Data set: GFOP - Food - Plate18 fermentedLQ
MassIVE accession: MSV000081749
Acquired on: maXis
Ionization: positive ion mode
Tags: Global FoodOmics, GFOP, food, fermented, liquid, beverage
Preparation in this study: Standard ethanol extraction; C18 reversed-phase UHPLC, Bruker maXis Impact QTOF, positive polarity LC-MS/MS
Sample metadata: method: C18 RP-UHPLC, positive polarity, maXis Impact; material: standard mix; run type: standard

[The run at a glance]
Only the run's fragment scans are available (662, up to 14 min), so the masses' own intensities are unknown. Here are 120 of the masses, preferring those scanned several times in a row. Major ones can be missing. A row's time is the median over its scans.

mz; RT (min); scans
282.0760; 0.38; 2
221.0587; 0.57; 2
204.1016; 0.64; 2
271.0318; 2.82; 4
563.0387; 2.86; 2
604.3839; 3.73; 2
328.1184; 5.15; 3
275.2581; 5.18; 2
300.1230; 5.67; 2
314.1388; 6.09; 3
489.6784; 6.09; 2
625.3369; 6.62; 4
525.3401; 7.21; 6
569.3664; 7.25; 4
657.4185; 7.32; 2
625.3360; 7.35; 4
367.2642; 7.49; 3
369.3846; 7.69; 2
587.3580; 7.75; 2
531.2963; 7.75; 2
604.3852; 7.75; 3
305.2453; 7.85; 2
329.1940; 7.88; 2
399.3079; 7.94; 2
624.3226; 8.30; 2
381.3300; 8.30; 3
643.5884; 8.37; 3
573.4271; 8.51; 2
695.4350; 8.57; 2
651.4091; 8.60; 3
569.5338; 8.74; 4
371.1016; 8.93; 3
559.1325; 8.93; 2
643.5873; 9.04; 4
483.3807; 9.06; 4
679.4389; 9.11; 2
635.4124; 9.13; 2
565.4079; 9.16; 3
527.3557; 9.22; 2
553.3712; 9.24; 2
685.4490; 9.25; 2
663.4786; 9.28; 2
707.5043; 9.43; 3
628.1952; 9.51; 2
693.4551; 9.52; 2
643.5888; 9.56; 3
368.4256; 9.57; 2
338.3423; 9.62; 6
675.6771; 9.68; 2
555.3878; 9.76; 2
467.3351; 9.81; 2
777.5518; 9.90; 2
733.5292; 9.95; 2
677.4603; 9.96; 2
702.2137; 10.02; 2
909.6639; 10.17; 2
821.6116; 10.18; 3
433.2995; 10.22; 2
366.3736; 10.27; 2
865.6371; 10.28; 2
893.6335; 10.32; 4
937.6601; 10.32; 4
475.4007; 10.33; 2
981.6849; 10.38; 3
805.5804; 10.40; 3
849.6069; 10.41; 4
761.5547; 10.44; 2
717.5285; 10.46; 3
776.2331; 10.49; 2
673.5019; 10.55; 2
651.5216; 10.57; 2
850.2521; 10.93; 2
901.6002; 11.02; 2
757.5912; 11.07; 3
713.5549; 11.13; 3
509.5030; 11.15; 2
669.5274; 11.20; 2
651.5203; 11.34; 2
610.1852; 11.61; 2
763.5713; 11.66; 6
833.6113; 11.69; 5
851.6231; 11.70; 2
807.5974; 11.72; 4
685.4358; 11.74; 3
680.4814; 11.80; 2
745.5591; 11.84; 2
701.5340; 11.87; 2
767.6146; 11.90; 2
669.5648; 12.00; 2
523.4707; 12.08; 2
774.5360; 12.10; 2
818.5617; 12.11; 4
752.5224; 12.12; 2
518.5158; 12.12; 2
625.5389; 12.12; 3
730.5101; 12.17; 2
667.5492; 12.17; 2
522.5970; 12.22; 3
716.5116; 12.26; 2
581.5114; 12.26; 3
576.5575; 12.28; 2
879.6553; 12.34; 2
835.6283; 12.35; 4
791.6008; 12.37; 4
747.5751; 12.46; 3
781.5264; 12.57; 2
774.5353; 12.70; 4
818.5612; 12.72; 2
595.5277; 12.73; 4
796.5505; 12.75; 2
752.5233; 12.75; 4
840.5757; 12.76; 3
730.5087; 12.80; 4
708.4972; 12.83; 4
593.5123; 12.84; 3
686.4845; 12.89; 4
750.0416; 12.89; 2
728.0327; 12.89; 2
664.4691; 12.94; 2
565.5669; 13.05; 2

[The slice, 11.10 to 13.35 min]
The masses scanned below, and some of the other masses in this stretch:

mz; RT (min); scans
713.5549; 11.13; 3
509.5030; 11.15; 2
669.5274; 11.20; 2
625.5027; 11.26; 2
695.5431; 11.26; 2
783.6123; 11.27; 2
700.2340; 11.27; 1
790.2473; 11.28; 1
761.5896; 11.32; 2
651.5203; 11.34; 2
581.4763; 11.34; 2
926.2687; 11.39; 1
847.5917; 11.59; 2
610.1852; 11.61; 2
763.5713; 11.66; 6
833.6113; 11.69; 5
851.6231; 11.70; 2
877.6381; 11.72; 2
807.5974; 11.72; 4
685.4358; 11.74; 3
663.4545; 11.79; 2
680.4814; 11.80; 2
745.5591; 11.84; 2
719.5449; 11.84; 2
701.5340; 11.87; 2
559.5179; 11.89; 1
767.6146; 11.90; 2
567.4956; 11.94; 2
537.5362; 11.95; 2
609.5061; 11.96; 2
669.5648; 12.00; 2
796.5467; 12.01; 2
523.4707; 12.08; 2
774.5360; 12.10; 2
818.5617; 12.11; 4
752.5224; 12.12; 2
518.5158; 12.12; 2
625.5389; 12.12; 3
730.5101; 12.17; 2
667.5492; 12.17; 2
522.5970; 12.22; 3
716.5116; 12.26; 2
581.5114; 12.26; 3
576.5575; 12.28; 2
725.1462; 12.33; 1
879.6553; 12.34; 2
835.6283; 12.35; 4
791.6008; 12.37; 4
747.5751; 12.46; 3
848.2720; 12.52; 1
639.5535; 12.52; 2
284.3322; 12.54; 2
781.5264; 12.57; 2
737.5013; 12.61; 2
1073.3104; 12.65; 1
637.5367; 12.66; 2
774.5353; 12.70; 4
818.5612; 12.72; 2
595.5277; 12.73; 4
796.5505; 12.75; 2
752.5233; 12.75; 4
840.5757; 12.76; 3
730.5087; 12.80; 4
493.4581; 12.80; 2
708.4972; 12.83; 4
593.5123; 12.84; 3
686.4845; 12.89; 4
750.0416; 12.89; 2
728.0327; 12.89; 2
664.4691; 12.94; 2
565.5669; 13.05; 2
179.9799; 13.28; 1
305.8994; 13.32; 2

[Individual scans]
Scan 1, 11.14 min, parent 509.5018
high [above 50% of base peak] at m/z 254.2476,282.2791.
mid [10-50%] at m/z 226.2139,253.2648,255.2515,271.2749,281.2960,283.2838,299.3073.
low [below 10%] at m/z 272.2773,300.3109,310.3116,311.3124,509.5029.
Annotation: [M+H]+ of C32H64N2O2; a weak lead is N-[2-(tetradecanoylamino)ethyl]hexadecanamide, CCCCCCCCCCCCCCCC(=O)NCCNC(=O)CCCCCCCCCCCCC or something close to it. Class: Fatty Acyls.
Assigned peaks:
  509.5029 = precursor
  310.3116 = C20H40NO+
  299.3073 = C18H39N2O+
  282.2791 = C18H36NO+
  281.2960 = C18H37N2+
  271.2749 = C16H35N2O+
  254.2476 = C16H32NO+
  253.2648 = C16H33N2+

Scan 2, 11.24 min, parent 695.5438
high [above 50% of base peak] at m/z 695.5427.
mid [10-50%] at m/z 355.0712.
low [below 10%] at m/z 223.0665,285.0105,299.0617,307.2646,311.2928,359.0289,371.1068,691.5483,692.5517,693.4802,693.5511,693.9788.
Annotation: Reads as siloxane background ion.

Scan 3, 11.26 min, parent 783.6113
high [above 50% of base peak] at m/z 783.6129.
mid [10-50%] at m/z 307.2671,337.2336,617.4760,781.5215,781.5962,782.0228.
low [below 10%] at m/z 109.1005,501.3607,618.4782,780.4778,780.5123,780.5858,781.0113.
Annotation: Low-mass fragments fit 109.1005 C8H13+.

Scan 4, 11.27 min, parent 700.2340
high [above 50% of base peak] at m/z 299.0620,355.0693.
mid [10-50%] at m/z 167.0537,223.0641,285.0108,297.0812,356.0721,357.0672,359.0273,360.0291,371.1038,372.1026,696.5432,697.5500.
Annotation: Reads as siloxane background ion.

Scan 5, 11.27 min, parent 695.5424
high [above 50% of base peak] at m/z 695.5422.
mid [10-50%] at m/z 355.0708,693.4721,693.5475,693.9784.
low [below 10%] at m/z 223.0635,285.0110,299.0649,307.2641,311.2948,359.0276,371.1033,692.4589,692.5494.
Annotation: Reads as siloxane background ion.

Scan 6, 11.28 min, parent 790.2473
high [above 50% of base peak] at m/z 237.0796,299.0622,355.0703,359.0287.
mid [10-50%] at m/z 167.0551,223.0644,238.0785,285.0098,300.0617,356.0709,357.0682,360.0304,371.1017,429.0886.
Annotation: Reads as siloxane background ion.

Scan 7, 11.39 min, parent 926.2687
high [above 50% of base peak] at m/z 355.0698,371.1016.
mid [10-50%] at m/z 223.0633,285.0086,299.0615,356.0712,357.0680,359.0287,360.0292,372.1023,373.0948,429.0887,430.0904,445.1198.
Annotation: Reads as siloxane background ion.

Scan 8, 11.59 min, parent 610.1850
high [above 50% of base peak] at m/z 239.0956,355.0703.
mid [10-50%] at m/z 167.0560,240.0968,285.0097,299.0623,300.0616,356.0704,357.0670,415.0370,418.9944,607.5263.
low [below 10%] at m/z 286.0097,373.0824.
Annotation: Reads as siloxane background ion.

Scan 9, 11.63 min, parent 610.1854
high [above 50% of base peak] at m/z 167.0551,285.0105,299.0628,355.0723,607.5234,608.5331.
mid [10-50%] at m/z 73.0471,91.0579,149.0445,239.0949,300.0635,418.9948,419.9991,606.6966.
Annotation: Reads as siloxane background ion. A better scan would help confirm this.

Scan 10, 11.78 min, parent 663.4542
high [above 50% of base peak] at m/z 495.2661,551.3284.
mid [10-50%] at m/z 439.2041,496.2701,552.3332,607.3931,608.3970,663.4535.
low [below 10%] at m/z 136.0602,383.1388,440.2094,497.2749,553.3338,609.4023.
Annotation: Neutral formula C42H63O4P ([M+H]+); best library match Tris(2,4-di-tert-butylphenyl)phosphate, SMILES CC(C)(C)c1ccc(OP(=O)(Oc2ccc(C(C)(C)C)cc2C(C)(C)C)Oc2ccc(C(C)(C)C)cc2C(C)(C)C)c(C(C)(C)C)c1. Stereochemistry is not determined. Belongs to Organic acids and derivatives > Organic phosphoric acids and derivatives.
Assigned peaks:
  663.4535 = precursor
  607.3931 = C38H56O4P+ (loss of C4H8)
  551.3284 = C34H48O4P+
  495.2661 = C30H40O4P+
  439.2041 = C26H32O4P+
  383.1388 = C22H24O4P+

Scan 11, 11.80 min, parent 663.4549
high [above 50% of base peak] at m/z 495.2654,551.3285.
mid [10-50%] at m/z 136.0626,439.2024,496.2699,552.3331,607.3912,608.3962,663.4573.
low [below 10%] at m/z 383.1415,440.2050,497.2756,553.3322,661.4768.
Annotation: [M+H]+ of Tris(2,4-di-tert-butylphenyl)phosphate (C42H63O4P); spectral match. CC(C)(C)c1ccc(OP(=O)(Oc2ccc(C(C)(C)C)cc2C(C)(C)C)Oc2ccc(C(C)(C)C)cc2C(C)(C)C)c(C(C)(C)C)c1. Compound class: Organic phosphoric acids and derivatives.
Assigned peaks:
  663.4573 = precursor
  607.3912 = C38H56O4P+ (loss of C4H8)
  551.3285 = C34H48O4P+
  495.2654 = C30H40O4P+
  439.2024 = C26H32O4P+
  383.1415 = C22H24O4P+

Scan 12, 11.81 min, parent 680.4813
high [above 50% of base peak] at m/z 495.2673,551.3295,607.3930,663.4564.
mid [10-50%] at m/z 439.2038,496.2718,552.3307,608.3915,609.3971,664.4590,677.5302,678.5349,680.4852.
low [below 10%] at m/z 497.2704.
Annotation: Comes out with scan 10, and the two masses fit one molecule, C42H63O4P, as [M+H]+ there and [M+NH4]+ here. [M+NH4]+ of C42H63O4P, probably Tris(2,4-di-tert-butylphenyl)phosphate, CC(C)(C)c1ccc(OP(=O)(Oc2ccc(C(C)(C)C)cc2C(C)(C)C)Oc2ccc(C(C)(C)C)cc2C(C)(C)C)c(C(C)(C)C)c1. Class: Organic phosphoric acids and derivatives.
Possible structures for C42H63O4P [M+NH4]+ (probability):
  Tris(2,4-di-tert-butylphenyl)phosphate, CC(C)(C)c1ccc(OP(=O)(Oc2ccc(C(C)(C)C)cc2C(C)(C)C)Oc2ccc(C(C)(C)C)cc2C(C)(C)C)c(C(C)(C)C)c1: 0.83
  other: 0.17
Assigned peaks:
  680.4852 = precursor
  663.4564 = C42H64O4P+ (loss of NH3)
  607.3930 = C38H56O4P+ (loss of C4H11N)
  551.3295 = C34H48O4P+
  495.2673 = C30H40O4P+
  439.2038 = C26H32O4P+

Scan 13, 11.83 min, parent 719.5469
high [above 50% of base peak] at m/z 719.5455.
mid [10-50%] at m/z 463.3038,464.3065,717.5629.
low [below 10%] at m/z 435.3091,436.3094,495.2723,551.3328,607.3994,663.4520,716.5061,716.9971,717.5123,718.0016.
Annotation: Best ion formula, uncertain: C43H75O8+. This ion alone may not settle the call.

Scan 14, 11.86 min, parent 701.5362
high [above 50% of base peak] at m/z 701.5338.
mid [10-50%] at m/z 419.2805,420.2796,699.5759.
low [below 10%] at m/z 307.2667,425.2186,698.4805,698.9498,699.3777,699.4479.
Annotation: Best ion formula, uncertain: C43H73O7+.
Assigned peaks:
  701.5338 = precursor
  419.2805 = C25H39O5+

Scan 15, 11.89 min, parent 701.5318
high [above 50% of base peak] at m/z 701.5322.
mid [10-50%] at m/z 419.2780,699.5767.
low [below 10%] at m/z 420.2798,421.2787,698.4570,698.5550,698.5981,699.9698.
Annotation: Best ion formula, uncertain: C43H73O7+.
Assigned peaks:
  701.5322 = precursor
  419.2780 = C25H39O5+

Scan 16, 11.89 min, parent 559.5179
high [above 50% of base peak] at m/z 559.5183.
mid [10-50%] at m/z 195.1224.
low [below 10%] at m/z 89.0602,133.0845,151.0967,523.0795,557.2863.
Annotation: [M+Na]+ of C34H68N2O2; a weak lead is N-[2-(hexadecanoylamino)ethyl]hexadecanamide, CCCCCCCCCCCCCCCC(=O)NCCNC(=O)CCCCCCCCCCCCCCC or something close to it. Class: Fatty Acyls. This ion alone may not settle the call.

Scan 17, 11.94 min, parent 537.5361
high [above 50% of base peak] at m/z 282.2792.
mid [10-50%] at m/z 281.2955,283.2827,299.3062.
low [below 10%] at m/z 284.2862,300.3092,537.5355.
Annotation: Elutes with scan 16, and the two masses fit one molecule, C34H68N2O2, as [M+Na]+ there and [M+H]+ here. [M+H]+ of C34H68N2O2; a weak lead is N-[2-(hexadecanoylamino)ethyl]hexadecanamide, CCCCCCCCCCCCCCCC(=O)NCCNC(=O)CCCCCCCCCCCCCCC or something close to it. Class: Fatty Acyls.
Assigned peaks:
  537.5355 = precursor
  299.3062 = C18H39N2O+
  282.2792 = C18H36NO+
  281.2955 = C18H37N2+

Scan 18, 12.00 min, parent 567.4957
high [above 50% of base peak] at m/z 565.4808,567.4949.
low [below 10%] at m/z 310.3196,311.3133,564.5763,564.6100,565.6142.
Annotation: Tentative formulas, best first: C35H67O5+ 0.12.

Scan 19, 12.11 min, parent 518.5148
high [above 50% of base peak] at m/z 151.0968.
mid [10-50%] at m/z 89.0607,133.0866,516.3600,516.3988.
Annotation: Best ion formula, uncertain: C31H68NO4+.
Possible structures for C31H64O4 [M+NH4]+ (probability):
  2-[2-(2-pentacosoxyethoxy)ethoxy]ethanol, CCCCCCCCCCCCCCCCCCCCCCCCCOCCOCCOCCO: 0.12
  other: 0.88
Assigned peaks:
  151.0968 = C6H15O4+

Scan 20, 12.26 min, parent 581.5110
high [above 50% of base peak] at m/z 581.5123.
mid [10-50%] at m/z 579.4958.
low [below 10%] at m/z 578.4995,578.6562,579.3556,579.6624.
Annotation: Best ion formula, uncertain: C34H70NaO5+. This ion alone may not settle the call.

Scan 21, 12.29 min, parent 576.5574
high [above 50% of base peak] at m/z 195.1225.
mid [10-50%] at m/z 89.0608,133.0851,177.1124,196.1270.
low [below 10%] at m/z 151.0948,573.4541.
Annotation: Ion C34H74NO5+, likely [M+NH4]+ of C34H70O5; structure open.
Possible structures for C34H70O5 [M+NH4]+ (probability):
  CCCCCCCCCCCCCCCCCCCCCCCCCCOCCOCCOCCOCCO (in silico): 0.17
  CCCCCCCCCCCCCOCCOCCOCCOCCOCCCCCCCCCCCCC: 0.07
  other: 0.76
Assigned peaks:
  195.1225 = C8H19O5+

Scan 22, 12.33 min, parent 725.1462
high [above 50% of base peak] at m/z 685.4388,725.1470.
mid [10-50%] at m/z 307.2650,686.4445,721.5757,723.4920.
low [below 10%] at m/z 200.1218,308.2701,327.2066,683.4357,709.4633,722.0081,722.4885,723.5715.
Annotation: No confident match or formula.

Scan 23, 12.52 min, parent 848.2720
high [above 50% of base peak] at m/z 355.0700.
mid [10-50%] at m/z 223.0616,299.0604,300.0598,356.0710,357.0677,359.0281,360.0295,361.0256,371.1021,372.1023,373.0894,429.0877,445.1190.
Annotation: Reads as siloxane background ion.

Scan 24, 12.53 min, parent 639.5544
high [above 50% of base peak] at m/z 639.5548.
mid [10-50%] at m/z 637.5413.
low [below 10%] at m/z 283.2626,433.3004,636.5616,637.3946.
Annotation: Tentative formulas, best first: C39H75O6+ 0.24.

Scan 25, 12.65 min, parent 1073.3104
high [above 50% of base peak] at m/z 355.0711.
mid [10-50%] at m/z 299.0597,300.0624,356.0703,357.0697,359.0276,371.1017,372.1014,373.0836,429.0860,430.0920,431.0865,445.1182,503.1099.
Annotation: Reads as siloxane background ion.

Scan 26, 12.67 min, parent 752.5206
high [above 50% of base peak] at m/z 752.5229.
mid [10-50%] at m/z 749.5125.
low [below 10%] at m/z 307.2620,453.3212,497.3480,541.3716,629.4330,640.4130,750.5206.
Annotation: Best ion formula, uncertain: C40H76NNaO8P+.

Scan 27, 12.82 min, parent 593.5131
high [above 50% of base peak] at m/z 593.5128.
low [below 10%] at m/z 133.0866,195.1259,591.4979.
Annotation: Best ion formula, uncertain: C37H69O5+.

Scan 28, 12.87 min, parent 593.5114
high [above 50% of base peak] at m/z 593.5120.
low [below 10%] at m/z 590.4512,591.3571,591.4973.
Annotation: Best ion formula, uncertain: C37H69O5+. A better scan would help confirm this.

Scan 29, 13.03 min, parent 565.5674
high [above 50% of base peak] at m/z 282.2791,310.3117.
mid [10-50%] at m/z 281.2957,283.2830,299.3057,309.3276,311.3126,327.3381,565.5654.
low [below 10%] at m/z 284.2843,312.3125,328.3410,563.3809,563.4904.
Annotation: Likely N-[2-(hexadecanoylamino)ethyl]octadecanamide, CCCCCCCCCCCCCCCCCC(=O)NCCNC(=O)CCCCCCCCCCCCCCC or a close isomer (C36H72N2O2, [M+H]+). Class: Fatty Acyls.
Assigned peaks:
  565.5654 = precursor
  327.3381 = C20H43N2O+
  310.3117 = C20H40NO+
  309.3276 = C20H41N2+
  299.3057 = C18H39N2O+
  282.2791 = C18H36NO+
  281.2957 = C18H37N2+

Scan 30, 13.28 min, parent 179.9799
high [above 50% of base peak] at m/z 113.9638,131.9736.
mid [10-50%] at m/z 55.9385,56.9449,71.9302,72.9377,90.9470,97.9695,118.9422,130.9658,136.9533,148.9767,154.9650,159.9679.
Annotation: Reads as inorganic or metal-containing ion.

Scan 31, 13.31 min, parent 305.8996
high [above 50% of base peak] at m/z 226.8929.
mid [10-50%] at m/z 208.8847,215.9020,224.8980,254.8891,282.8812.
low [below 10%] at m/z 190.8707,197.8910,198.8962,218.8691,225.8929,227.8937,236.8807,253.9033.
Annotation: Reads as inorganic or metal-containing ion.

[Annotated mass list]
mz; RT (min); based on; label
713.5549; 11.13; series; likely a PEG-type polymer or detergent, in a series 44.026 Da apart in neutral mass
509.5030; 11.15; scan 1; tentatively N-[2-(tetradecanoylamino)ethyl]hexadecanamide or an isomer, C32H64N2O2 [M+H]+, usually a lab contaminant
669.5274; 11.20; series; likely a PEG-type polymer or detergent, in a series 44.026 Da apart in neutral mass
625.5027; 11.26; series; likely a PEG-type polymer or detergent, in a series 44.026 Da apart in neutral mass
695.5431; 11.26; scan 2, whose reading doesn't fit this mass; no label
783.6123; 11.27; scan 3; no label
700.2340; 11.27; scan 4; probably a siloxane background ion
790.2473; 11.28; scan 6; probably a siloxane background ion
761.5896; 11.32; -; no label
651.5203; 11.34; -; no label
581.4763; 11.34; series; likely a PEG-type polymer or detergent, in a series 44.026 Da apart in neutral mass
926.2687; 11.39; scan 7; probably a siloxane background ion
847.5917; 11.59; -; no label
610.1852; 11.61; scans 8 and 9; probably a siloxane background ion
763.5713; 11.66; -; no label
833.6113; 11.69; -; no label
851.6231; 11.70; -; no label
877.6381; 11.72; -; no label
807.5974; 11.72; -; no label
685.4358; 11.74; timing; probably [M+Na]+ of the molecule that gives 663.4545 (putatively Tris(2,4-di-tert-butylphenyl)phosphate), usually a lab contaminant
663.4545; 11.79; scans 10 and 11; putatively Tris(2,4-di-tert-butylphenyl)phosphate, C42H63O4P [M+H]+, usually a lab contaminant
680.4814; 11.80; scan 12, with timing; probably [M+NH4]+ of the molecule that gives 663.4545 (putatively Tris(2,4-di-tert-butylphenyl)phosphate), usually a lab contaminant
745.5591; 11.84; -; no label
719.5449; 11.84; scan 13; tentatively C43H75O8+
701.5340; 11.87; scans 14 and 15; tentatively C43H73O7+
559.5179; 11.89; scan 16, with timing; probably [M+Na]+ of the molecule that gives 537.5362 (tentatively N-[2-(hexadecanoylamino)ethyl]hexadecanamide or an isomer), usually a lab contaminant
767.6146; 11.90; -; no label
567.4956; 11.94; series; likely a PEG-type polymer or detergent, in a series 44.026 Da apart in neutral mass
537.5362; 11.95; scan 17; tentatively N-[2-(hexadecanoylamino)ethyl]hexadecanamide or an isomer, C34H68N2O2 [M+H]+, usually a lab contaminant
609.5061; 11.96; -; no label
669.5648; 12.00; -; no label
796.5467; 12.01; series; likely a PEG-type polymer or detergent, in a series 44.026 Da apart in neutral mass
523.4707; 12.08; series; likely a PEG-type polymer or detergent, in a series 44.026 Da apart in neutral mass
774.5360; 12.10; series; likely a PEG-type polymer or detergent, in a series 44.026 Da apart in neutral mass
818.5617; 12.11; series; likely a PEG-type polymer or detergent, in a series 44.026 Da apart in neutral mass
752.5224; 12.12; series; likely a PEG-type polymer or detergent, in a series 44.026 Da apart in neutral mass
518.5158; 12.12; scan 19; tentatively C31H68NO4+
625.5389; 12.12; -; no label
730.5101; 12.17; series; likely a PEG-type polymer or detergent, in a series 44.026 Da apart in neutral mass
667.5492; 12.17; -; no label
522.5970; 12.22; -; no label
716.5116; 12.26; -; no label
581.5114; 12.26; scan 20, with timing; probably [M+Na]+ of the molecule that gives 576.5575 (C34H70O5)
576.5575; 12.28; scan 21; probably C34H70O5 [M+NH4]+
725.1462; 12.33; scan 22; no label
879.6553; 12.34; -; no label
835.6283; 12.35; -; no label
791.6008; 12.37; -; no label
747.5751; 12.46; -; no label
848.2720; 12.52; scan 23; probably a siloxane background ion
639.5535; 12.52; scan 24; no label
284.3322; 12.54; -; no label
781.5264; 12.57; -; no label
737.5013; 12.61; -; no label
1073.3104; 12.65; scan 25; probably a siloxane background ion
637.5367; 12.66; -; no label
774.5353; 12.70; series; likely a PEG-type polymer or detergent, in a series 44.026 Da apart in neutral mass
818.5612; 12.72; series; likely a PEG-type polymer or detergent, in a series 44.026 Da apart in neutral mass
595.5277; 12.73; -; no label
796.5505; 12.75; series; likely a PEG-type polymer or detergent, in a series 44.026 Da apart in neutral mass
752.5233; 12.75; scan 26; tentatively C40H76NNaO8P+, in a PEG-type series, so probably a contaminant
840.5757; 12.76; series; likely a PEG-type polymer or detergent, in a series 44.026 Da apart in neutral mass
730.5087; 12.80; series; likely a PEG-type polymer or detergent, in a series 44.026 Da apart in neutral mass
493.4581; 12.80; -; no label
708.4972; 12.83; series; likely a PEG-type polymer or detergent, in a series 44.026 Da apart in neutral mass
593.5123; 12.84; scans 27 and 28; tentatively C37H69O5+
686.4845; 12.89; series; likely a PEG-type polymer or detergent, in a series 44.026 Da apart in neutral mass
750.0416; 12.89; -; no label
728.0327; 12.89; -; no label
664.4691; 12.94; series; likely a PEG-type polymer or detergent, in a series 44.026 Da apart in neutral mass
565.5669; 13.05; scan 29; likely N-[2-(hexadecanoylamino)ethyl]octadecanamide or an isomer, C36H72N2O2 [M+H]+, usually a lab contaminant
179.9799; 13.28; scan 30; probably an inorganic or metal-containing ion
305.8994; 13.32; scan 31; probably an inorganic or metal-containing ion

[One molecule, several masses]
- At 11.79 min, 3 masses probably come from one molecule, putatively Tris(2,4-di-tert-butylphenyl)phosphate (C42H63O4P), usually a lab contaminant: 663.4545 [M+H]+, 685.4358 [M+Na]+ and 680.4814 [M+NH4]+.
- At 11.95 min, 2 masses probably come from one molecule, tentatively N-[2-(hexadecanoylamino)ethyl]hexadecanamide or an isomer (C34H68N2O2), usually a lab contaminant: 537.5362 [M+H]+ and 559.5179 [M+Na]+.
- At 12.28 min, 2 masses probably come from one molecule, C34H70O5: 576.5575 [M+NH4]+ and 581.5114 [M+Na]+.